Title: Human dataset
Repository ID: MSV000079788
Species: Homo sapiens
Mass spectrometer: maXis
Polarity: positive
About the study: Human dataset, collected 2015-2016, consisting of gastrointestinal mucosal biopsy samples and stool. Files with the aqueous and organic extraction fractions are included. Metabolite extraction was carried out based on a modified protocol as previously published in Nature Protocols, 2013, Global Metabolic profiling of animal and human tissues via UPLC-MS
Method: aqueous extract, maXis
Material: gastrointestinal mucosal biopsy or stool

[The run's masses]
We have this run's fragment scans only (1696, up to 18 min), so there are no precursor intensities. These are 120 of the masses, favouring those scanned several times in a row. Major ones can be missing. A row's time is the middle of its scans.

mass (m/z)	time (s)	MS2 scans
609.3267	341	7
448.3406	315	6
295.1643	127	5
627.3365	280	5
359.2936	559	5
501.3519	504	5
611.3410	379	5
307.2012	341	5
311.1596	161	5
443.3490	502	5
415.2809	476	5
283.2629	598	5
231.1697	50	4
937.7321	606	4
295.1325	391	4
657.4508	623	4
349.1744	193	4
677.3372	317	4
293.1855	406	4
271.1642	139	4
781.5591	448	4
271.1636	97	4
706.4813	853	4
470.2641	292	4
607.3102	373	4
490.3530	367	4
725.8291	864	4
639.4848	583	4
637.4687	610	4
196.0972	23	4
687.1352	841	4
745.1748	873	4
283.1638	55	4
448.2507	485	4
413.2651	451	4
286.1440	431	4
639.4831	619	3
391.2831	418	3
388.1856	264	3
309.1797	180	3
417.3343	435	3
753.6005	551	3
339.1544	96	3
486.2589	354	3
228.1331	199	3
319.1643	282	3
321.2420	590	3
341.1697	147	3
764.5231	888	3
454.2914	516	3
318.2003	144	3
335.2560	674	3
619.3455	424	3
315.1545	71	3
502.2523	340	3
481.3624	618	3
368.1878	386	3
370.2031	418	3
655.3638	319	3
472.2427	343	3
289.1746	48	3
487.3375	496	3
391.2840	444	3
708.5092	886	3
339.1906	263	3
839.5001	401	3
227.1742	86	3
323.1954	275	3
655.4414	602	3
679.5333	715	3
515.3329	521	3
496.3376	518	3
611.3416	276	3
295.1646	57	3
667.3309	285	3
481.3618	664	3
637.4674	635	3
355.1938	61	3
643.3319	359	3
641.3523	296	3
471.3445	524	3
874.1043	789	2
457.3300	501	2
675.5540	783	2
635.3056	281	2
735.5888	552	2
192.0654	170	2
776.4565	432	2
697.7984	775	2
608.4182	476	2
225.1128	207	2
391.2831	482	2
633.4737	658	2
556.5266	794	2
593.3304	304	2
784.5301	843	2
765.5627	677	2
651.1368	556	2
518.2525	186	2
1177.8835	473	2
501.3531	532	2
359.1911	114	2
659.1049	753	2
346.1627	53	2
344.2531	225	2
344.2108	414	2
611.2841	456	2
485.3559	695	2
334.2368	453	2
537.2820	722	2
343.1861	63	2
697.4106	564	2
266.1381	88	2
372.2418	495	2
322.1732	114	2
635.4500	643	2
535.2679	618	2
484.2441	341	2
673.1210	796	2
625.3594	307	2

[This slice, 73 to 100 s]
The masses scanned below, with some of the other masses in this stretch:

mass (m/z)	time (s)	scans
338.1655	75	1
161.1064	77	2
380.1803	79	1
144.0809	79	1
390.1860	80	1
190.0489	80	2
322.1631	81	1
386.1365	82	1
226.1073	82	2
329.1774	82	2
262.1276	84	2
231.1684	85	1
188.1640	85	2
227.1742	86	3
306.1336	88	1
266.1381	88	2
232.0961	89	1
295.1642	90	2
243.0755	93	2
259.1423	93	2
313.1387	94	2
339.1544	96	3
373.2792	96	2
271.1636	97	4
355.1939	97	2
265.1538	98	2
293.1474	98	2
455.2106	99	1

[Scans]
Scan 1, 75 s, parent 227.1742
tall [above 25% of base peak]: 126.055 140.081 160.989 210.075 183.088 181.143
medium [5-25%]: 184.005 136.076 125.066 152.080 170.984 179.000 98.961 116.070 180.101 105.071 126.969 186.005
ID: Best ion formula, uncertain: C12H23N2O2+. This scan alone may not settle the call. Much of the strong signal is not assigned to this ion.

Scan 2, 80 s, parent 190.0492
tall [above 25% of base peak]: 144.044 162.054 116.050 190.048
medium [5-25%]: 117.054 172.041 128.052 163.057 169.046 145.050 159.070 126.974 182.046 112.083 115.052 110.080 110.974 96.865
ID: Ion C10H8NO3+, likely [M+H]+ of C10H7NO3; structure open.
Chance of each structure for C10H7NO3 [M+H]+: Kynurenic acid, O=C(O)c1cc(=O)c2ccccc2[nH]1: 0.35; 8-hydroxy-2-quinolinecarboxylic acid, O=C(O)c1ccc2cccc(O)c2n1: 0.05; none of these: 0.60
Peaks: 190.048 = C10H8NO3+ (precursor); 162.054 = C9H8NO2+ (CO lost); 144.044 = C9H6NO+ (CH2O2 lost); 116.050 = C8H6N+ (C2H2O3 lost)

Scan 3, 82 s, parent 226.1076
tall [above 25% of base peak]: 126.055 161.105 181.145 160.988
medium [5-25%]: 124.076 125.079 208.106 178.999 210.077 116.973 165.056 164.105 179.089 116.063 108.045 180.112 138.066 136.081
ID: Best ion formula, uncertain: C11H16NO4+. This scan alone may not settle the call.

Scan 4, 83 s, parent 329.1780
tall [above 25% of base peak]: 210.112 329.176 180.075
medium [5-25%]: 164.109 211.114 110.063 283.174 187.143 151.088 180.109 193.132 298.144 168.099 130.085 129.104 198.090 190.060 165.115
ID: Neutral losses: CH2O2 to 283.174. No formula scored well. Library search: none.

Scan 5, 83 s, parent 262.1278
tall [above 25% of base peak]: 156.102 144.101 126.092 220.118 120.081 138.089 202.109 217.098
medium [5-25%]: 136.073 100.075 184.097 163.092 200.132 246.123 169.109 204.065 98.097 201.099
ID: Best ion formula, uncertain: C11H20NO6+.

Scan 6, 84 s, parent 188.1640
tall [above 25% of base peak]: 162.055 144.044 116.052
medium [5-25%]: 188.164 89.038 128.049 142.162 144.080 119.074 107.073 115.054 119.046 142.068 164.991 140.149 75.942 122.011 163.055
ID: Best ion formula, uncertain: C10H22NO2+. Much of the strong signal is not assigned to this ion.

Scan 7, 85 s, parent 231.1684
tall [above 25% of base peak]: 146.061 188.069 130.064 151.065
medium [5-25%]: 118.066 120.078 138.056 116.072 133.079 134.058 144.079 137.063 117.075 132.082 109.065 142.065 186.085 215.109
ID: No formula scored well. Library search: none.

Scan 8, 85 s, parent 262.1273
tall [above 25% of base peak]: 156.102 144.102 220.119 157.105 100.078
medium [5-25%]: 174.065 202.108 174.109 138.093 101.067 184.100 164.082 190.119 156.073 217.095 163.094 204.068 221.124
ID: Neutral losses: C2H4O2 to 202.108. Formula candidates: C11H20NO6+ 0.69. The first would be C11H19NO6 as [M+H]+. If C11H20NO6+: assigned ions: 220.119 C9H18NO5+, 202.108 C9H16NO4+, 156.102 C8H14NO2+, 144.102 C7H14NO2+. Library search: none.

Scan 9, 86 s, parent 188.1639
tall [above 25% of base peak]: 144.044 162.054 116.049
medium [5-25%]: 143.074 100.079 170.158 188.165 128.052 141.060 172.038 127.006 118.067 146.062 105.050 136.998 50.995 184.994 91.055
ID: Best ion formula, uncertain: C10H22NO2+. Much of the strong signal is not assigned to this ion.

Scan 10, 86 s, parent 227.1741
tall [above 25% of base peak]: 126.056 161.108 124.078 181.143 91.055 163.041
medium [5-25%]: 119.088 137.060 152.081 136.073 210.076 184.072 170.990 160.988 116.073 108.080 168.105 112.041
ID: Best ion formula, uncertain: C12H23N2O2+. Much of the strong signal is not assigned to this ion.

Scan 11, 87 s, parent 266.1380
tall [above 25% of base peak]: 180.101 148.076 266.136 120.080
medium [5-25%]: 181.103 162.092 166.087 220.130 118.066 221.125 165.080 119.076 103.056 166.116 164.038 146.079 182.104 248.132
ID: Composition C14H20NO4+; not identified further.
Peaks: 266.136 = C14H20NO4+ (precursor); 180.101 = C10H14NO2+ (C4H6O2 lost); 166.087 = C9H12NO2+; 148.076 = C9H10NO+; 120.080 = C8H10N+

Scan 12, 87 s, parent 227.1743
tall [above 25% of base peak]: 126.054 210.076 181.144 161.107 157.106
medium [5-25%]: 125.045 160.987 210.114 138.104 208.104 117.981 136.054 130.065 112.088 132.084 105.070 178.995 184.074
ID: Best ion formula, uncertain: C12H23N2O2+. Much of the strong signal is not assigned to this ion.

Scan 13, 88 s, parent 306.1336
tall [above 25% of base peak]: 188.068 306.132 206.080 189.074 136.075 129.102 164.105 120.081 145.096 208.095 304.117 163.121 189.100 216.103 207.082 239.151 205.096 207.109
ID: Best ion formula, uncertain: C16H20NO5+. This scan alone may not settle the call.

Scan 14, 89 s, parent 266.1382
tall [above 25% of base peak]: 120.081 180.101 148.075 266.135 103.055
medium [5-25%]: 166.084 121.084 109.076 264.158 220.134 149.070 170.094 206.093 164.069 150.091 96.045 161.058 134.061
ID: Composition C14H20NO4+; not identified further.
Peaks: 220.134 = C13H18NO2+ (CH2O2 lost); 206.093 = C12H14O3+•; 180.101 = C10H14NO2+ (C4H6O2 lost); 150.091 = C9H12NO+; 148.075 = C9H10NO+; 120.081 = C8H10N+; 103.055 = C8H7+; 96.045 = C5H6NO+

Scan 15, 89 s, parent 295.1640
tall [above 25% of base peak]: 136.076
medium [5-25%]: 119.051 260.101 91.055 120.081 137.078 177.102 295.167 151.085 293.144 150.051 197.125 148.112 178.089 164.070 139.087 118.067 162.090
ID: Tentatively H-Tyr-Leu-OH, CC(C)CC(NC(=O)C(N)Cc1ccc(O)cc1)C(=O)O or a related isomer (C15H22N2O4, [M+H]+).
Peaks: 295.167 = C15H23N2O4+ (precursor); 177.102 = C10H13N2O+; 164.070 = C9H10NO2+; 148.112 = C10H14N+; 139.087 = C7H11N2O+; 136.076 = C8H10NO+; 120.081 = C8H10N+; 91.055 = C7H7+

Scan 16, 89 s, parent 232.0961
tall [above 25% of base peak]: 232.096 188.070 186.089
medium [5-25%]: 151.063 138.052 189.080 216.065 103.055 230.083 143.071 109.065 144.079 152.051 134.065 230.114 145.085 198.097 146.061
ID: Best ion formula, uncertain: C13H14NO3+.

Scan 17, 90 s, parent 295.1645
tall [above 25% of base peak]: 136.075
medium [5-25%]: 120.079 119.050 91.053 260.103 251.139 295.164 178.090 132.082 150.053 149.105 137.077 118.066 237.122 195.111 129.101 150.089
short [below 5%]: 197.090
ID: Tentatively H-Tyr-Ile-OH, CCC(C)C(NC(=O)C(N)Cc1ccc(O)cc1)C(=O)O or a related isomer (C15H22N2O4, [M+H]+).
Chance of each structure for C15H22N2O4 [M+H]+: H-Tyr-Ile-OH, CCC(C)C(NC(=O)C(N)Cc1ccc(O)cc1)C(=O)O: 0.08; H-Tyr-Leu-OH, CC(C)CC(NC(=O)C(N)Cc1ccc(O)cc1)C(=O)O: 0.07; H-Leu-Tyr-OH, CC(C)CC(N)C(=O)NC(Cc1ccc(O)cc1)C(=O)O: 0.06; 2-(6-aminohexanoylamino)-3-(4-hydroxyphenyl)propanoic acid, NCCCCCC(=O)NC(Cc1ccc(O)cc1)C(=O)O: 0.05; none of these: 0.74
Peaks: 295.164 = C15H23N2O4+ (precursor); 251.139 = C13H19N2O3+ (C2H4O lost); 237.122 = C12H17N2O3+ (C3H6O lost); 136.075 = C8H10NO+; 129.101 = C6H13N2O+; 119.050 = C8H7O+; 91.053 = C7H7+

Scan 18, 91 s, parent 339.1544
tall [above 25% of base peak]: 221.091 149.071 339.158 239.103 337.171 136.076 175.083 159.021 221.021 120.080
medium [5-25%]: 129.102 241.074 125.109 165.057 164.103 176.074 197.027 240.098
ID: Neutral losses: C8H13NO5 to 136.076. Low-mass fragments fit 136.076 C8H10NO+, 120.080 C8H10N+. Possible markers: 136.076 (tyrosine immonium), 120.080 (phenylalanine immonium). No formula scored well. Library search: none.

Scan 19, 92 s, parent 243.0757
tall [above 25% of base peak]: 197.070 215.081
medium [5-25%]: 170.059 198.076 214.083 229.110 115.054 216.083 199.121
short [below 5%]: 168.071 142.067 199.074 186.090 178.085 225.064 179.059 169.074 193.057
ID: Ion C13H11N2O3+, likely [M+H]+ of C13H10N2O3; structure open.
Chance of each structure for C13H10N2O3 [M+H]+: Cc1nc(C(=O)O)cc2c1[nH]c1ccc(O)cc12 (in silico): 0.08; 5-(6-hydroxy-1H-indol-3-yl)-1H-pyrrole-2-carboxylic acid, O=C(O)c1ccc(-c2c[nH]c3cc(O)ccc23)[nH]1: 0.04; Cc1nc(C(=O)O)cc2c1[nH]c1cc(O)ccc12 (in silico): 0.03; 5-(4-hydroxy-1H-indol-3-yl)-1H-pyrrole-2-carboxylic acid, O=C(O)c1ccc(-c2c[nH]c3cccc(O)c23)[nH]1: 0.03; none of these: 0.82
Peaks: 215.081 = C12H11N2O2+ (CO lost); 197.070 = C12H9N2O+ (CH2O2 lost); 170.059 = C11H8NO+ (C2H3NO2 lost); 115.054 = C9H7+

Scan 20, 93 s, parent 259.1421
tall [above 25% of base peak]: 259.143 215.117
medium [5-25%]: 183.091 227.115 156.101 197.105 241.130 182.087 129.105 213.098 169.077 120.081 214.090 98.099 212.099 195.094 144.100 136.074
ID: Best ion formula, uncertain: C15H19N2O2+. This scan alone may not settle the call.

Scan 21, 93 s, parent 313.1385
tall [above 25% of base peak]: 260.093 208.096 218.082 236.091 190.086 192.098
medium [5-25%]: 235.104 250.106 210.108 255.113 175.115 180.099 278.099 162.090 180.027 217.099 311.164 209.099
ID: Best ion formula, uncertain: C14H21N2O6+.

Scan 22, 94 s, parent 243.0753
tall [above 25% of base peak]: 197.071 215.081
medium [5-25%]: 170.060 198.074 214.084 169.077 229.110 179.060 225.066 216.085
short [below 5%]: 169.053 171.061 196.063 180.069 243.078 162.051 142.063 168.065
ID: Ion C13H11N2O3+, likely [M+H]+ of C13H10N2O3; structure open.
Chance of each structure for C13H10N2O3 [M+H]+: Cc1nc(C(=O)O)cc2c1[nH]c1ccc(O)cc12 (in silico): 0.08; 5-(6-hydroxy-1H-indol-3-yl)-1H-pyrrole-2-carboxylic acid, O=C(O)c1ccc(-c2c[nH]c3cc(O)ccc23)[nH]1: 0.04; Cc1nc(C(=O)O)cc2c1[nH]c1cc(O)ccc12 (in silico): 0.03; 5-(4-hydroxy-1H-indol-3-yl)-1H-pyrrole-2-carboxylic acid, O=C(O)c1ccc(-c2c[nH]c3cccc(O)c23)[nH]1: 0.03; none of these: 0.82
Peaks: 243.078 = C13H11N2O3+ (precursor); 225.066 = C13H9N2O2+ (H2O lost); 215.081 = C12H11N2O2+ (CO lost); 197.071 = C12H9N2O+ (CH2O2 lost); 179.060 = C12H7N2+ (CH2O2 + H2O lost); 170.060 = C11H8NO+ (C2H3NO2 lost); 169.077 = C11H9N2+ (C2H2O3 lost)

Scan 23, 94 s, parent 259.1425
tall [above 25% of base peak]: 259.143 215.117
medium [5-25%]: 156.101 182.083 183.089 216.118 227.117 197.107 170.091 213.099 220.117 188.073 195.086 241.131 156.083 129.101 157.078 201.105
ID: Best ion formula, uncertain: C15H19N2O2+.

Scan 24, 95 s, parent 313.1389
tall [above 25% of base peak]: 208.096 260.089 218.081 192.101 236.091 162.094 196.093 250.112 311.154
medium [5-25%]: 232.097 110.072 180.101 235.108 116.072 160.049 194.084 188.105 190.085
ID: Best ion formula, uncertain: C14H21N2O6+. This scan alone may not settle the call.
Peaks: 236.091 = C12H14NO4+ (C2H7NO2 lost); 235.108 = C12H15N2O3+ (C2H6O3 lost); 232.097 = C13H14NO3+; 218.081 = C12H12NO3+; 208.096 = C11H14NO3+; 194.084 = C13H10N2+•; 192.101 = C11H14NO2+; 190.085 = C11H12NO2+; 180.101 = C10H14NO2+

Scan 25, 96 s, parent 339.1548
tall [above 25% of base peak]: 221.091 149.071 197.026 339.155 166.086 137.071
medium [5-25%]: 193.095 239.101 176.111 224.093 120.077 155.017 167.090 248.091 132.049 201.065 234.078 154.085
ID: Best ion formula, uncertain: C16H23N2O6+. This scan alone may not settle the call.
Chance of each structure for C16H22N2O6 [M+H]+: Aziridyl benzoquinone, COCCOC1=C(N2CC2)C(=O)C(OCCOC)=C(N2CC2)C1=O: 0.16; CC(C)(C)OC(=O)NCC(O)C(O)c1ccc2c(c1)OCC(=O)N2: 0.03; none of these: 0.81
Peaks: 339.155 = C16H23N2O6+ (precursor); 248.091 = C13H14NO4+ (C3H9NO2 lost); 239.101 = C11H15N2O4+; 234.078 = C15H10N2O+•; 224.093 = C11H14NO4+; 221.091 = C11H13N2O3+; 166.086 = C9H12NO2+; 154.085 = C8H12NO2+; 149.071 = C8H9N2O+; 137.071 = C7H9N2O+

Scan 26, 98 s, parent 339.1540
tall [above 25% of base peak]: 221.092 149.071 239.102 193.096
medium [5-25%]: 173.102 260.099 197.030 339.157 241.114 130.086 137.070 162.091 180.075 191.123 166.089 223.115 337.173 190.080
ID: Best ion formula, uncertain: C16H23N2O6+.
Chance of each structure for C16H22N2O6 [M+H]+: CC(C)(C)OC(=O)NC(CNC(=O)OCc1ccccc1)C(=O)O: 0.14; z-d-dap(boc)-oh, CC(C)(C)OC(=O)NCC(NC(=O)OCc1ccccc1)C(=O)O: 0.09; none of these: 0.77
Peaks: 339.157 = C16H23N2O6+ (precursor); 260.099 = C10H16N2O6+•; 239.102 = C11H15N2O4+; 221.092 = C11H13N2O3+; 193.096 = C10H13N2O2+; 162.091 = C10H12NO+; 149.071 = C8H9N2O+; 137.070 = C7H9N2O+; 130.086 = C6H12NO2+

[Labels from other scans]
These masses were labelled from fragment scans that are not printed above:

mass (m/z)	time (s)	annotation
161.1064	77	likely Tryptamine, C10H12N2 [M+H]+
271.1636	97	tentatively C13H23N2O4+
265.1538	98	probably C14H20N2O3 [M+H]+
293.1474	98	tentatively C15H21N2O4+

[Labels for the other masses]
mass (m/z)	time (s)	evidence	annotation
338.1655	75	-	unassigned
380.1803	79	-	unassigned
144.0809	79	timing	probably [M+H-NH3]+ of the molecule that gives 161.1064 (likely Tryptamine)
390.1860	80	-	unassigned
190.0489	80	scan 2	probably C10H7NO3 [M+H]+
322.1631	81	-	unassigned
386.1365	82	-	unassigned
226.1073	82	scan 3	tentatively C11H16NO4+
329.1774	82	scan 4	unassigned
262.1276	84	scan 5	tentatively C11H20NO6+
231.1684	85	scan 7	unassigned
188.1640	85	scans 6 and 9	tentatively C10H22NO2+ (the spectrum may be mixed)
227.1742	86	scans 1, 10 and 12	tentatively C12H23N2O2+ (the spectrum may be mixed)
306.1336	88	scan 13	tentatively C16H20NO5+
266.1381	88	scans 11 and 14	C14H20NO4+
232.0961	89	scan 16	tentatively C13H14NO3+
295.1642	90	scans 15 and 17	tentatively H-Tyr-Leu-OH or an isomer, C15H22N2O4 [M+H]+
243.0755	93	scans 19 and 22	probably C13H10N2O3 [M+H]+
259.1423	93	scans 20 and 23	tentatively C15H19N2O2+
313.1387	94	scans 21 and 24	tentatively C14H21N2O6+
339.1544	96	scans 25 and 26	tentatively C16H23N2O6+
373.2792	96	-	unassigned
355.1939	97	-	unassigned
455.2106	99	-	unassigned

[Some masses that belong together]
- At 77 s, 2 masses probably come from one molecule, likely Tryptamine (C10H12N2): 161.1064 [M+H]+ and 144.0809 [M+H-NH3]+.